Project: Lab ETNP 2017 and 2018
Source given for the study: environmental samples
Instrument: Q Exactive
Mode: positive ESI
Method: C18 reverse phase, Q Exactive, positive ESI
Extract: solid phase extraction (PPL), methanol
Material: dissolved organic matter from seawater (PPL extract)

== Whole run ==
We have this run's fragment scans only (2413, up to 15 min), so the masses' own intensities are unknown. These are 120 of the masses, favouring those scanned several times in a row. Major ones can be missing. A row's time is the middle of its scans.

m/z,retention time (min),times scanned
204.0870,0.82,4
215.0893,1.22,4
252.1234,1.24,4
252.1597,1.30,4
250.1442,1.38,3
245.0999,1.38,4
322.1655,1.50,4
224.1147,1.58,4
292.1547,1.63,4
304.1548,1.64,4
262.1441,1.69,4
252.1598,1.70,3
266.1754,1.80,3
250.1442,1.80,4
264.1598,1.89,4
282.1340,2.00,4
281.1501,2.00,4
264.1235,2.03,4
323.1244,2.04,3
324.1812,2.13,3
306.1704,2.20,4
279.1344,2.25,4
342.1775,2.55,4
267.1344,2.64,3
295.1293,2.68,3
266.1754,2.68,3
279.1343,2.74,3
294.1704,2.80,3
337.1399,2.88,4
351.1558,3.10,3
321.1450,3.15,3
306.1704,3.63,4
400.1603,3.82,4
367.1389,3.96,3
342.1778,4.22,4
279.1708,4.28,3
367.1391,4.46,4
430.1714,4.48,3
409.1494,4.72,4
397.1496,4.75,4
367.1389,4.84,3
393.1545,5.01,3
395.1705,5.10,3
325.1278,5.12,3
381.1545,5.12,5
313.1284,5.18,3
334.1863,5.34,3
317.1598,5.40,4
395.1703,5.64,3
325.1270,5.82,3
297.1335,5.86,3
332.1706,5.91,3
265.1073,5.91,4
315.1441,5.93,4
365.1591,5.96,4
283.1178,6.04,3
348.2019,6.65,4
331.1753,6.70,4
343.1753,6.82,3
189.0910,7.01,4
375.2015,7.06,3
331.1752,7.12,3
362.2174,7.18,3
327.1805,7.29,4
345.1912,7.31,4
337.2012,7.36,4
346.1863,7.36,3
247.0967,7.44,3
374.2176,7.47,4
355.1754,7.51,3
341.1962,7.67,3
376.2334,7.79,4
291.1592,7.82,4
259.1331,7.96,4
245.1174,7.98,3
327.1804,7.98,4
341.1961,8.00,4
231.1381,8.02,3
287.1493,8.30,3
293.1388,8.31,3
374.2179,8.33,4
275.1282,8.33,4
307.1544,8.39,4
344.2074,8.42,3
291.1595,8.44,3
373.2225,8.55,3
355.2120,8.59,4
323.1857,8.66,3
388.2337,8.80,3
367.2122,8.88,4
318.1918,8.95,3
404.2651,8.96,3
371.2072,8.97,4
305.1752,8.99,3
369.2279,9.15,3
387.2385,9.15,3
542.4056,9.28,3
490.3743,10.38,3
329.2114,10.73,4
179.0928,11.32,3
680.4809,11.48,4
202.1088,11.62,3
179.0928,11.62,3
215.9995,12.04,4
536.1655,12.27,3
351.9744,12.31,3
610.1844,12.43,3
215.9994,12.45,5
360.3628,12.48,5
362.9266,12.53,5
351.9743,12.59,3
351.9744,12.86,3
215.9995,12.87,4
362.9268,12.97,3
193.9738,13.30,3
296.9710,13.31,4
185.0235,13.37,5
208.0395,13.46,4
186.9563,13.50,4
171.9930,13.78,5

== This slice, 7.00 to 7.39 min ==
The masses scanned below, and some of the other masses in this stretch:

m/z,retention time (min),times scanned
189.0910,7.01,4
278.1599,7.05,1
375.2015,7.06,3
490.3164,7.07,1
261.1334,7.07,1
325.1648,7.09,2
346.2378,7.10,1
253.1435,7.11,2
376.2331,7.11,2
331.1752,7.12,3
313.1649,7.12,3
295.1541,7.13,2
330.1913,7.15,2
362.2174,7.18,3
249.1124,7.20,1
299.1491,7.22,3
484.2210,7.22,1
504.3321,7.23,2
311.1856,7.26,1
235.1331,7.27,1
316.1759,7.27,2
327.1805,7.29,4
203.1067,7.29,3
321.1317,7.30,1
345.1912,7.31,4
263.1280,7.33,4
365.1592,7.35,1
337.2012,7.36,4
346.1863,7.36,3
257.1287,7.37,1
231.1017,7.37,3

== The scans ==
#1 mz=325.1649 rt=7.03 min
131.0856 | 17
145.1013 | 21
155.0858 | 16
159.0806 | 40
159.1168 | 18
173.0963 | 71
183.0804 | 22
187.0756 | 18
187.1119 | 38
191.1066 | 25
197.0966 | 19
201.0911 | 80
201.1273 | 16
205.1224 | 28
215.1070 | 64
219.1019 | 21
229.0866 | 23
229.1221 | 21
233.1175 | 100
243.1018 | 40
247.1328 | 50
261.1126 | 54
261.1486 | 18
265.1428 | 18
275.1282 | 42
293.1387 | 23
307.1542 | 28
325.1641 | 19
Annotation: Likely formula C17H24O6 ([M+H]+, ion C17H25O6+).
Assigned peaks:
  131.0856 C10H11+
  145.1013 C11H13+
  155.0858 C12H11+
  159.0806 C11H11O+
  159.1168 C12H15+
  173.0963 C12H13O+
  187.1119 C13H15O+
  191.1066 C12H15O2+
  197.0966 C14H13O+
  201.1273 C14H17O+
  205.1224 C13H17O2+
  215.1070 C14H15O2+
  219.1019 C13H15O3+
  229.0866 C14H13O3+
  229.1221 C15H17O2+
  233.1175 C14H17O3+ loss of C3H8O3
  243.1018 C15H15O3+
  247.1328 C15H19O3+ loss of C2H6O3
  261.1126 C15H17O4+
  261.1486 C16H21O3+ loss of CH2O2 + H2O
  275.1282 C16H19O4+
  293.1387 C16H21O5+ loss of CH4O
  307.1542 C17H23O5+ loss of H2O
  325.1641 C17H25O6+ (precursor)

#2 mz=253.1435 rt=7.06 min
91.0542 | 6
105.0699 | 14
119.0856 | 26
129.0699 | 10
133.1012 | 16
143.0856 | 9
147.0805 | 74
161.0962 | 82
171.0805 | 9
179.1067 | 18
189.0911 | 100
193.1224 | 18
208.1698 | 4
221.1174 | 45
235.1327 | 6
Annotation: Composition C14H21O4+; not identified further.
Assigned peaks:
  91.0542 C7H7+
  105.0699 C8H9+
  119.0856 C9H11+
  129.0699 C10H9+
  133.1012 C10H13+
  143.0856 C11H11+
  147.0805 C10H11O+
  161.0962 C11H13O+ loss of C3H8O3
  171.0805 C12H11O+
  179.1067 C11H15O2+ loss of C3H6O2
  189.0911 C12H13O2+
  193.1224 C12H17O2+ loss of C2H4O2
  221.1174 C13H17O3+ loss of CH4O
  235.1327 C14H19O3+ loss of H2O

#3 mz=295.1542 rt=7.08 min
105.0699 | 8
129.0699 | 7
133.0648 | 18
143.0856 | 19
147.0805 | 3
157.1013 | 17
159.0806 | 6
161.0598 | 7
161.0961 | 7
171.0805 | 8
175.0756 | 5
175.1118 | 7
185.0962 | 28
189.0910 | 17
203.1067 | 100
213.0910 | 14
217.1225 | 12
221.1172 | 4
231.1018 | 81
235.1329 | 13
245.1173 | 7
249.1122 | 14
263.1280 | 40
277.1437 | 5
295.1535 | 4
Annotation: Composition C16H23O5+; not identified further.
Assigned peaks:
  105.0699 C8H9+
  129.0699 C10H9+
  133.0648 C9H9O+
  143.0856 C11H11+
  157.1013 C12H13+
  159.0806 C11H11O+
  161.0598 C10H9O2+
  161.0961 C11H13O+
  175.0756 C11H11O2+
  175.1118 C12H15O+
  185.0962 C13H13O+
  189.0910 C12H13O2+
  203.1067 C13H15O2+ loss of C3H8O3
  213.0910 C14H13O2+
  217.1225 C14H17O2+ loss of C2H6O3
  221.1172 C13H17O3+ loss of C3H6O2
  231.1018 C14H15O3+
  235.1329 C14H19O3+ loss of C2H4O2
  245.1173 C15H17O3+
  249.1122 C14H17O4+ loss of C2H6O
  263.1280 C15H19O4+ loss of CH4O
  277.1437 C16H21O4+ loss of H2O
  295.1535 C16H23O5+ (precursor)

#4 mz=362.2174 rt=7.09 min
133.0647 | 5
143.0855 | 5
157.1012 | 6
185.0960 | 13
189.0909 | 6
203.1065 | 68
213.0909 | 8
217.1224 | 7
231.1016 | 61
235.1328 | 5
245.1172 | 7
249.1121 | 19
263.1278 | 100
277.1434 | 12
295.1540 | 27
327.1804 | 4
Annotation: Likely formula C17H28O7 ([M+NH4]+, ion C17H32NO7+).
Assigned peaks:
  133.0647 C9H9O+
  143.0855 C11H11+
  157.1012 C12H13+
  185.0960 C13H13O+
  189.0909 C12H13O2+
  217.1224 C14H17O2+
  231.1016 C14H15O3+
  235.1328 C14H19O3+
  245.1172 C15H17O3+
  249.1121 C14H17O4+
  263.1278 C15H19O4+
  277.1434 C16H21O4+
  295.1540 C16H23O5+

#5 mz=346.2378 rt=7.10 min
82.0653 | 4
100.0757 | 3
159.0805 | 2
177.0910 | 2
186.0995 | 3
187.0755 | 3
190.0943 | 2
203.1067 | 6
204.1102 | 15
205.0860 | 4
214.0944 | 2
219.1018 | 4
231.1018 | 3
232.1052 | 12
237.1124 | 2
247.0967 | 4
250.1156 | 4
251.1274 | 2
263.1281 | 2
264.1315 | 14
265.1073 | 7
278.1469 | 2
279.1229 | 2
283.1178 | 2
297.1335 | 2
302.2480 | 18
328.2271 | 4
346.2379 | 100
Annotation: Composition C21H32NO3+; not identified further.

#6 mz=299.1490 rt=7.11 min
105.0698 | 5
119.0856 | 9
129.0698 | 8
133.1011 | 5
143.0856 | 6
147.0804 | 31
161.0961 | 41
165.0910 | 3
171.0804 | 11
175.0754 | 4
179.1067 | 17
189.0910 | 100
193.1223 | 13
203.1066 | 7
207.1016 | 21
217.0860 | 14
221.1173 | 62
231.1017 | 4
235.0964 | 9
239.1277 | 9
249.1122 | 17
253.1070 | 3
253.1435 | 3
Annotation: Composition C15H23O6+; not identified further.
Assigned peaks:
  105.0698 C8H9+
  119.0856 C9H11+
  129.0698 C10H9+
  133.1011 C10H13+
  143.0856 C11H11+
  147.0804 C10H11O+
  161.0961 C11H13O+
  171.0804 C12H11O+
  179.1067 C11H15O2+
  189.0910 C12H13O2+
  193.1223 C12H17O2+
  203.1066 C13H15O2+
  207.1016 C12H15O3+ loss of C3H8O3
  217.0860 C13H13O3+
  221.1173 C13H17O3+ loss of C2H6O3
  231.1017 C14H15O3+
  235.0964 C13H15O4+
  239.1277 C13H19O4+ loss of C2H4O2
  249.1122 C14H17O4+

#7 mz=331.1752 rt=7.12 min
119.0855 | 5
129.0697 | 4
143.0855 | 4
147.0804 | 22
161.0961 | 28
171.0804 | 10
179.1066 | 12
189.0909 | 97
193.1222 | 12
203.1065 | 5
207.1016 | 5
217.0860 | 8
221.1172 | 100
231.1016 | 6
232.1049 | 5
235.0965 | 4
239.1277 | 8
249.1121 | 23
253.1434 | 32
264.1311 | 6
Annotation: Likely formula C16H26O7 ([M+H]+, ion C16H27O7+).
Assigned peaks:
  119.0855 C9H11+
  147.0804 C10H11O+
  161.0961 C11H13O+
  171.0804 C12H11O+
  179.1066 C11H15O2+
  193.1222 C12H17O2+
  203.1065 C13H15O2+
  217.0860 C13H13O3+
  221.1172 C13H17O3+
  231.1016 C14H15O3+
  239.1277 C13H19O4+ loss of C3H8O3
  249.1121 C14H17O4+
  253.1434 C14H21O4+ loss of C2H6O3

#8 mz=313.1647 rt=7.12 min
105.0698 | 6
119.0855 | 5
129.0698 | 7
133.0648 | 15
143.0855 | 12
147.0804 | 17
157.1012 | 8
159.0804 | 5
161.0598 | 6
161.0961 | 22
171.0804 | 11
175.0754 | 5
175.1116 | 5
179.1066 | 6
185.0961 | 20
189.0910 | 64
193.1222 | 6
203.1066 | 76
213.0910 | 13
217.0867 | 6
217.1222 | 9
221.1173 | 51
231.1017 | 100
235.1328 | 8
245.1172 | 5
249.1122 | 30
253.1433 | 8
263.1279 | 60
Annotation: Composition C16H25O6+; not identified further.
Assigned peaks:
  105.0698 C8H9+
  119.0855 C9H11+
  129.0698 C10H9+
  133.0648 C9H9O+
  143.0855 C11H11+
  147.0804 C10H11O+
  157.1012 C12H13+
  159.0804 C11H11O+
  161.0598 C10H9O2+
  161.0961 C11H13O+
  171.0804 C12H11O+
  175.1116 C12H15O+
  179.1066 C11H15O2+
  185.0961 C13H13O+
  193.1222 C12H17O2+
  203.1066 C13H15O2+
  213.0910 C14H13O2+
  217.0867 C13H13O3+
  217.1222 C14H17O2+
  221.1173 C13H17O3+ loss of C3H8O3
  231.1017 C14H15O3+
  235.1328 C14H19O3+ loss of C2H6O3
  245.1172 C15H17O3+
  249.1122 C14H17O4+
  253.1433 C14H21O4+ loss of C2H4O2
  263.1279 C15H19O4+

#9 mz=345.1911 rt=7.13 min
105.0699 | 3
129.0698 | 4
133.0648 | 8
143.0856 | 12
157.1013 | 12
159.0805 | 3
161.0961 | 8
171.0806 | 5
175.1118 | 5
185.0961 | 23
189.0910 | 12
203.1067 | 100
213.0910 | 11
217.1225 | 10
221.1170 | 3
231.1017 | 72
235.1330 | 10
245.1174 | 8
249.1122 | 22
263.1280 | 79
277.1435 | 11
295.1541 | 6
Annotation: Likely formula C17H28O7 ([M+H]+, ion C17H29O7+).
Assigned peaks:
  133.0648 C9H9O+
  143.0856 C11H11+
  157.1013 C12H13+
  161.0961 C11H13O+
  171.0806 C12H11O+
  175.1118 C12H15O+
  185.0961 C13H13O+
  189.0910 C12H13O2+
  213.0910 C14H13O2+
  217.1225 C14H17O2+
  231.1017 C14H15O3+
  235.1330 C14H19O3+
  245.1174 C15H17O3+
  249.1122 C14H17O4+
  263.1280 C15H19O4+
  277.1435 C16H21O4+
  295.1541 C16H23O5+

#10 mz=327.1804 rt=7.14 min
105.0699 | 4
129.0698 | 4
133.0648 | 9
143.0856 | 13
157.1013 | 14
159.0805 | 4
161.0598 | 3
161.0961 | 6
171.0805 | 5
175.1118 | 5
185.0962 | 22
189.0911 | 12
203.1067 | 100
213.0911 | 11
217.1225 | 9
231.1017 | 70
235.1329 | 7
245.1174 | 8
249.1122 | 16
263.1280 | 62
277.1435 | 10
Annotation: Comes out with scan 9, and together they fit one molecule, C17H28O7, as [M+H]+ there and [M+H-H2O]+ here. So this ion is probably C17H27O6+.
Assigned peaks:
  129.0698 C10H9+
  133.0648 C9H9O+
  143.0856 C11H11+
  157.1013 C12H13+
  161.0961 C11H13O+
  171.0805 C12H11O+
  175.1118 C12H15O+
  213.0911 C14H13O2+
  217.1225 C14H17O2+
  231.1017 C14H15O3+
  235.1329 C14H19O3+ loss of C3H8O3
  245.1174 C15H17O3+
  249.1122 C14H17O4+
  263.1280 C15H19O4+
  277.1435 C16H21O4+

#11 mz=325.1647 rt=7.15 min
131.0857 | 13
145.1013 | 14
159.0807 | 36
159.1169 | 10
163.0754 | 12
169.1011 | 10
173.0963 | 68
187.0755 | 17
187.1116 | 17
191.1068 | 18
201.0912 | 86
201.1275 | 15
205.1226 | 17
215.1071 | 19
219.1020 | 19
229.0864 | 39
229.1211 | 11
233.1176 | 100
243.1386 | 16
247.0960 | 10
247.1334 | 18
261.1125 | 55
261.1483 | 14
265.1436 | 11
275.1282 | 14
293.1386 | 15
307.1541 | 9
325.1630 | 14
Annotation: Likely formula C17H24O6 ([M+H]+, ion C17H25O6+).
Assigned peaks:
  131.0857 C10H11+
  145.1013 C11H13+
  159.0807 C11H11O+
  159.1169 C12H15+
  163.0754 C10H11O2+
  169.1011 C13H13+
  173.0963 C12H13O+
  187.1116 C13H15O+
  191.1068 C12H15O2+
  201.1275 C14H17O+
  205.1226 C13H17O2+
  215.1071 C14H15O2+
  219.1020 C13H15O3+
  229.0864 C14H13O3+
  233.1176 C14H17O3+ loss of C3H8O3
  243.1386 C16H19O2+
  247.0960 C14H15O4+
  247.1334 C15H19O3+ loss of C2H6O3
  261.1125 C15H17O4+
  261.1483 C16H21O3+ loss of CH2O2 + H2O
  265.1436 C15H21O4+ loss of C2H4O2
  275.1282 C16H19O4+
  293.1386 C16H21O5+ loss of CH4O
  307.1541 C17H23O5+ loss of H2O
  325.1630 C17H25O6+ (precursor)

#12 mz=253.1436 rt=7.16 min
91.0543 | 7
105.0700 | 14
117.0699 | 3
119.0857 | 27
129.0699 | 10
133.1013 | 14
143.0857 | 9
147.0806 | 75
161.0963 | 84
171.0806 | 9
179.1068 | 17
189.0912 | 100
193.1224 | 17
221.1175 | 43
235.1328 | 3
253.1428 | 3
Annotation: Composition C14H21O4+; not identified further.
Assigned peaks:
  91.0543 C7H7+
  105.0700 C8H9+
  119.0857 C9H11+
  129.0699 C10H9+
  133.1013 C10H13+
  143.0857 C11H11+
  147.0806 C10H11O+
  161.0963 C11H13O+ loss of C3H8O3
  171.0806 C12H11O+
  179.1068 C11H15O2+ loss of C3H6O2
  189.0912 C12H13O2+
  193.1224 C12H17O2+ loss of C2H4O2
  221.1175 C13H17O3+ loss of CH4O
  253.1428 C14H21O4+ (precursor)

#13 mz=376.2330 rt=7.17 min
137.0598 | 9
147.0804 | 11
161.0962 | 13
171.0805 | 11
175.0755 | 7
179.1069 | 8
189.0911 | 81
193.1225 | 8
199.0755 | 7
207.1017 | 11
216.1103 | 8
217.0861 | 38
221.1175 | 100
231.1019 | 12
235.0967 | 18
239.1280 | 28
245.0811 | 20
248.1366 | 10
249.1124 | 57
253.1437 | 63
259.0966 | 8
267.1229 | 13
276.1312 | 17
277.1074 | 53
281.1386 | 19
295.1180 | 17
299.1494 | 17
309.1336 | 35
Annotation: Reads as calcium adduct ion (CaC13H37N4O4Na+).

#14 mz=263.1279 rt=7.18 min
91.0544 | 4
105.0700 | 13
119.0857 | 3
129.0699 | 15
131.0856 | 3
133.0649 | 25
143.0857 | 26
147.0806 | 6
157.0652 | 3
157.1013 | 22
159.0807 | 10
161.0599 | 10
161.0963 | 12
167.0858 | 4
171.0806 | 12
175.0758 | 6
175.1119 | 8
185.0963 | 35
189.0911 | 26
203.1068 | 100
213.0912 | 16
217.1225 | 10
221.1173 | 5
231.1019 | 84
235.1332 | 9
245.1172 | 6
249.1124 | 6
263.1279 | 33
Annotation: Composition C15H19O4+; not identified further.
Assigned peaks:
  91.0544 C7H7+
  105.0700 C8H9+
  129.0699 C10H9+
  133.0649 C9H9O+
  143.0857 C11H11+
  147.0806 C10H11O+
  157.1013 C12H13+
  159.0807 C11H11O+
  161.0599 C10H9O2+
  161.0963 C11H13O+
  171.0806 C12H11O+ loss of C3H8O3
  175.0758 C11H11O2+ loss of C4H8O2
  175.1119 C12H15O+ loss of C3H4O3
  185.0963 C13H13O+ loss of C2H6O3
  189.0911 C12H13O2+ loss of C3H6O2
  203.1068 C13H15O2+ loss of C2H4O2
  213.0912 C14H13O2+
  217.1225 C14H17O2+ loss of CH2O2
  221.1173 C13H17O3+ loss of C2H2O
  231.1019 C14H15O3+ loss of CH4O
  235.1332 C14H19O3+ loss of CO
  245.1172 C15H17O3+ loss of H2O
  249.1124 C14H17O4+ loss of CH2
  263.1279 C15H19O4+ (precursor)

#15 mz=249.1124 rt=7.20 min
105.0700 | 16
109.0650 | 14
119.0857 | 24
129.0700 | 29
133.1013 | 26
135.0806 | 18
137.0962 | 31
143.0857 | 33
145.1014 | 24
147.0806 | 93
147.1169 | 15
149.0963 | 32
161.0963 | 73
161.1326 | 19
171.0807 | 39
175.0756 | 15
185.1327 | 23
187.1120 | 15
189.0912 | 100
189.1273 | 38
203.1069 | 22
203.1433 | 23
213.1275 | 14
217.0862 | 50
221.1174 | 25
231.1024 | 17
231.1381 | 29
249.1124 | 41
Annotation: Composition C14H17O4+; not identified further.
Assigned peaks:
  105.0700 C8H9+
  109.0650 C7H9O+
  119.0857 C9H11+
  129.0700 C10H9+
  133.1013 C10H13+
  135.0806 C9H11O+
  137.0962 C9H13O+
  143.0857 C11H11+
  145.1014 C11H13+
  147.0806 C10H11O+
  147.1169 C11H15+
  149.0963 C10H13O+
  161.0963 C11H13O+ loss of C3H4O3
  161.1326 C12H17+ loss of C2O4
  171.0807 C12H11O+ loss of C2H6O3
  175.0756 C11H11O2+ loss of C3H6O2
  187.1120 C13H15O+ loss of CH2O3
  189.0912 C12H13O2+ loss of C2H4O2
  203.1069 C13H15O2+ loss of CH2O2
  217.0862 C13H13O3+ loss of CH4O
  221.1174 C13H17O3+ loss of CO
  231.1024 C14H15O3+ loss of H2O
  249.1124 C14H17O4+ (precursor)

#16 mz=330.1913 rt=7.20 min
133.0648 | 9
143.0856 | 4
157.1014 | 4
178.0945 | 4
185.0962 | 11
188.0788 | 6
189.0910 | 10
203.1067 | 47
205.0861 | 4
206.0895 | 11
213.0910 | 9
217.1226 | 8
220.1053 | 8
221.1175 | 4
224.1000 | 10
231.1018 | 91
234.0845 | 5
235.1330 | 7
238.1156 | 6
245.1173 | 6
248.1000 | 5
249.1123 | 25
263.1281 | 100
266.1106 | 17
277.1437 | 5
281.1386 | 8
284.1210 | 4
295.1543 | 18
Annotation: Likely formula C16H24O6 ([M+NH4]+, ion C16H28NO6+).
Assigned peaks:
  133.0648 C9H9O+
  143.0856 C11H11+
  157.1014 C12H13+
  185.0962 C13H13O+
  203.1067 C13H15O2+
  213.0910 C14H13O2+
  217.1226 C14H17O2+
  221.1175 C13H17O3+
  231.1018 C14H15O3+
  235.1330 C14H19O3+
  245.1173 C15H17O3+
  249.1123 C14H17O4+
  263.1281 C15H19O4+
  277.1437 C16H21O4+ loss of 2 H2O + NH3
  281.1386 C15H21O5+
  295.1543 C16H23O5+ loss of H2O + NH3

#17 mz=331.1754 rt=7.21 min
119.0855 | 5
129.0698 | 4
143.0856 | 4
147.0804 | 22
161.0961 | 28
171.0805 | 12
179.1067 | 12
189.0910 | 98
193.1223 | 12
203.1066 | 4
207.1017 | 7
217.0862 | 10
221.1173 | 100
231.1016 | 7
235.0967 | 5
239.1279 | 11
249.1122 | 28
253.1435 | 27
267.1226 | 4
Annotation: Likely formula C16H26O7 ([M+H]+, ion C16H27O7+).
Assigned peaks:
  119.0855 C9H11+
  129.0698 C10H9+
  143.0856 C11H11+
  147.0804 C10H11O+
  161.0961 C11H13O+
  171.0805 C12H11O+
  179.1067 C11H15O2+
  193.1223 C12H17O2+
  203.1066 C13H15O2+
  217.0862 C13H13O3+
  221.1173 C13H17O3+
  231.1016 C14H15O3+
  235.0967 C13H15O4+
  239.1279 C13H19O4+ loss of C3H8O3
  249.1122 C14H17O4+
  253.1435 C14H21O4+ loss of C2H6O3
  267.1226 C14H19O5+

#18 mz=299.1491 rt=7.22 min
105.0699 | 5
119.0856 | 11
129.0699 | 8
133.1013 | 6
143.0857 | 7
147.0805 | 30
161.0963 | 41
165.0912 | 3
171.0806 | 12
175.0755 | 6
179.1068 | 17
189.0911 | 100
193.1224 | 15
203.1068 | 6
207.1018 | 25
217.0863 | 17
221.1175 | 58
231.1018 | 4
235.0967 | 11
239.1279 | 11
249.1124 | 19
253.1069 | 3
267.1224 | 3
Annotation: Composition C15H23O6+; not identified further.
Assigned peaks:
  105.0699 C8H9+
  119.0856 C9H11+
  129.0699 C10H9+
  133.1013 C10H13+
  143.0857 C11H11+
  147.0805 C10H11O+
  161.0963 C11H13O+
  171.0806 C12H11O+
  179.1068 C11H15O2+
  189.0911 C12H13O2+
  193.1224 C12H17O2+
  203.1068 C13H15O2+
  207.1018 C12H15O3+ loss of C3H8O3
  217.0863 C13H13O3+
  221.1175 C13H17O3+ loss of C2H6O3
  231.1018 C14H15O3+
  235.0967 C13H15O4+
  239.1279 C13H19O4+ loss of C2H4O2
  249.1124 C14H17O4+

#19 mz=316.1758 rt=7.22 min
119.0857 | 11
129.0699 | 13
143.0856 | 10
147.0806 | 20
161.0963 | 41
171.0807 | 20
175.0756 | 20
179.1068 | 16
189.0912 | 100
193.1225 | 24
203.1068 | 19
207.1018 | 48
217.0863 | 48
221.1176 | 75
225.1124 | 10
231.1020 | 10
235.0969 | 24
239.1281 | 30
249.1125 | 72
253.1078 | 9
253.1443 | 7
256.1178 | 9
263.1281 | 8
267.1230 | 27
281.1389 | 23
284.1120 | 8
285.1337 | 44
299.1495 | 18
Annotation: Likely formula C15H22O6 ([M+NH4]+, ion C15H26NO6+).
Assigned peaks:
  119.0857 C9H11+
  129.0699 C10H9+
  143.0856 C11H11+
  147.0806 C10H11O+
  161.0963 C11H13O+
  171.0807 C12H11O+
  179.1068 C11H15O2+
  189.0912 C12H13O2+
  193.1225 C12H17O2+
  203.1068 C13H15O2+
  207.1018 C12H15O3+
  217.0863 C13H13O3+
  221.1176 C13H17O3+
  225.1124 C12H17O4+ loss of C3H9NO2
  231.1020 C14H15O3+
  235.0969 C13H15O4+
  239.1281 C13H19O4+ loss of C2H7NO2
  249.1125 C14H17O4+
  253.1078 C13H17O5+
  253.1443 C14H21O4+ loss of CH5NO2
  256.1178 C12H18NO5+ loss of C3H8O
  263.1281 C15H19O4+ loss of 2 H2O + NH3
  267.1230 C14H19O5+
  281.1389 C15H21O5+ loss of H2O + NH3
  285.1337 C14H21O6+ loss of CH5N
  299.1495 C15H23O6+ loss of NH3

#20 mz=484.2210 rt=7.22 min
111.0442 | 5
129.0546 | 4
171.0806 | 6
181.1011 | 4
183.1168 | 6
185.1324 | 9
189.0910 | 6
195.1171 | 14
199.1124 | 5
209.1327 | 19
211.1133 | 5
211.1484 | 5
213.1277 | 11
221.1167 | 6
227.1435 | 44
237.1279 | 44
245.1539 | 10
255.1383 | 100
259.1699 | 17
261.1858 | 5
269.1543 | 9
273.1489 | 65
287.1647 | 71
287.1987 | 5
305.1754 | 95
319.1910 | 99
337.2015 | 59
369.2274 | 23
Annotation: Fragments with one fitting formula: 111.0442 C6H7O2+. Ranked ion formulas (unconfirmed): C22H35N3O7P+, score 0.50. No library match.

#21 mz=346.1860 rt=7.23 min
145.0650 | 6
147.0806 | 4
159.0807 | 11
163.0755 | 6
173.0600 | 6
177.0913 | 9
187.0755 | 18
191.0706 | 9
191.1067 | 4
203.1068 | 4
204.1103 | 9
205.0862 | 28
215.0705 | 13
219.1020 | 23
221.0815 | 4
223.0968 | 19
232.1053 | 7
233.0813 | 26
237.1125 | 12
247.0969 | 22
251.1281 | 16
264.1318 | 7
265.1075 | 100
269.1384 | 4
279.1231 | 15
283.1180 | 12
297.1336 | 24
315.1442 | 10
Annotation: Likely formula C16H24O7 ([M+NH4]+, ion C16H28NO7+).
Assigned peaks:
  145.0650 C10H9O+
  159.0807 C11H11O+
  163.0755 C10H11O2+
  173.0600 C11H9O2+
  177.0913 C11H13O2+
  187.0755 C12H11O2+
  215.0705 C13H11O3+
  219.1020 C13H15O3+
  233.0813 C13H13O4+
  237.1125 C13H17O4+
  247.0969 C14H15O4+
  251.1281 C14H19O4+
  265.1075 C14H17O5+
  269.1384 C14H21O5+ loss of C2H7NO2
  279.1231 C15H19O5+
  283.1180 C14H19O6+
  297.1336 C15H21O6+
  315.1442 C15H23O7+ loss of CH5N

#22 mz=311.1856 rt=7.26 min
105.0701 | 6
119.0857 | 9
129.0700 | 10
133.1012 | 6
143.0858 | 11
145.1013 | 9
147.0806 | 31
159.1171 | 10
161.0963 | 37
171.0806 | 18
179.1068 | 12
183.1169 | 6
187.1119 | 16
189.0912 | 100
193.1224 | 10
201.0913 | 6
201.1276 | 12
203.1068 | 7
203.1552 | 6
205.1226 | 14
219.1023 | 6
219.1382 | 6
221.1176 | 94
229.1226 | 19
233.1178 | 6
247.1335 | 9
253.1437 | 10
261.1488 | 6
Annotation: Ion formula probably C17H27O5+.
Assigned peaks:
  105.0701 C8H9+
  119.0857 C9H11+
  129.0700 C10H9+
  133.1012 C10H13+
  143.0858 C11H11+
  145.1013 C11H13+
  147.0806 C10H11O+
  159.1171 C12H15+
  161.0963 C11H13O+
  171.0806 C12H11O+
  179.1068 C11H15O2+
  183.1169 C14H15+
  193.1224 C12H17O2+
  201.1276 C14H17O+
  205.1226 C13H17O2+
  219.1382 C14H19O2+ loss of C3H8O3
  221.1176 C13H17O3+ loss of C4H10O2
  229.1226 C15H17O2+
  233.1178 C14H17O3+
  247.1335 C15H19O3+
  253.1437 C14H21O4+ loss of C3H6O
  261.1488 C16H21O3+

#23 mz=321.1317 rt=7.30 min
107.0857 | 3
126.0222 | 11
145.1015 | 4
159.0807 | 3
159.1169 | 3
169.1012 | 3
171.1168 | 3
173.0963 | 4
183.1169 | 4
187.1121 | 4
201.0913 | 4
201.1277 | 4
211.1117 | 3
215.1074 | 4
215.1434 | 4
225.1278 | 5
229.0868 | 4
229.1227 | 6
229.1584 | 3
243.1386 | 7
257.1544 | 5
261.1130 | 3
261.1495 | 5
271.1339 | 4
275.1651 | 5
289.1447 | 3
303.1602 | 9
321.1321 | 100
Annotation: Comes out with scan 19, and the two masses fit one molecule, C15H22O6, as [M+NH4]+ there and [M+Na]+ here. Without that clue: Fragments with one fitting formula: 171.1168 C13H15+, 169.1012 C13H13+, 159.1169 C12H15+, 145.1015 C11H13+, 107.0857 C8H11+. No formula scored well. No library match.

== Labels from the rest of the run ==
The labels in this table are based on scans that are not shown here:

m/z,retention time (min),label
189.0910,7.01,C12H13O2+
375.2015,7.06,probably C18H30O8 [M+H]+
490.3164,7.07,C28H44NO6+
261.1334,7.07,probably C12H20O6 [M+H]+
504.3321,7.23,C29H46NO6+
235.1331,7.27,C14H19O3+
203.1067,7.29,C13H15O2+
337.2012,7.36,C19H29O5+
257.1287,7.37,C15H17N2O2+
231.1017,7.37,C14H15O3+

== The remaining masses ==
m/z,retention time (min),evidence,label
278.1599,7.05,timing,probably [M+NH4]+ of the molecule that gives 261.1334 (C12H20O6)
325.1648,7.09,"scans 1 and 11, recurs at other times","probably C17H24O6 [M+H]+ (perhaps background, or a peak's tail)"
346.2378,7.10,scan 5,probably C21H32NO3+
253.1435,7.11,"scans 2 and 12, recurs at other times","C14H21O4+ (perhaps background, or a peak's tail)"
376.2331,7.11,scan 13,probably a calcium adduct ion
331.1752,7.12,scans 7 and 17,probably C16H26O7 [M+H]+
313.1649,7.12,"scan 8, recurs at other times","C16H25O6+ (perhaps background, or a peak's tail)"
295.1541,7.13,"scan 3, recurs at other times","C16H23O5+ (perhaps background, or a peak's tail)"
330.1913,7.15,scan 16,probably C16H24O6 [M+NH4]+
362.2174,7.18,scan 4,probably C17H28O7 [M+NH4]+
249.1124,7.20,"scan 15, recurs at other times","C14H17O4+ (perhaps background, or a peak's tail)"
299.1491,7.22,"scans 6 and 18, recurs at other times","C15H23O6+ (perhaps background, or a peak's tail)"
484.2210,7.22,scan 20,no label
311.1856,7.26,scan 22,tentatively C17H27O5+
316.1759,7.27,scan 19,probably C15H22O6 [M+NH4]+
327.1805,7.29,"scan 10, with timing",probably [M+H-H2O]+ of the molecule that gives 345.1912 (C17H28O7)
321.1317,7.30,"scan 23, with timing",probably [M+Na]+ of the molecule that gives 316.1759 (C15H22O6)
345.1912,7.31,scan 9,probably C17H28O7 [M+H]+
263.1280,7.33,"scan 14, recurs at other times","C15H19O4+ (perhaps background, or a peak's tail)"
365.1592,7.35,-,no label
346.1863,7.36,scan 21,probably C16H24O7 [M+NH4]+

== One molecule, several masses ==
- At 7.07 min, 2 masses probably come from one molecule, C12H20O6: 261.1334 [M+H]+ and 278.1599 [M+NH4]+.
- At 7.27 min, 2 masses probably come from one molecule, C15H22O6: 316.1759 [M+NH4]+ and 321.1317 [M+Na]+.
- At 7.31 min, 2 masses probably come from one molecule, C17H28O7: 345.1912 [M+H]+ and 327.1805 [M+H-H2O]+.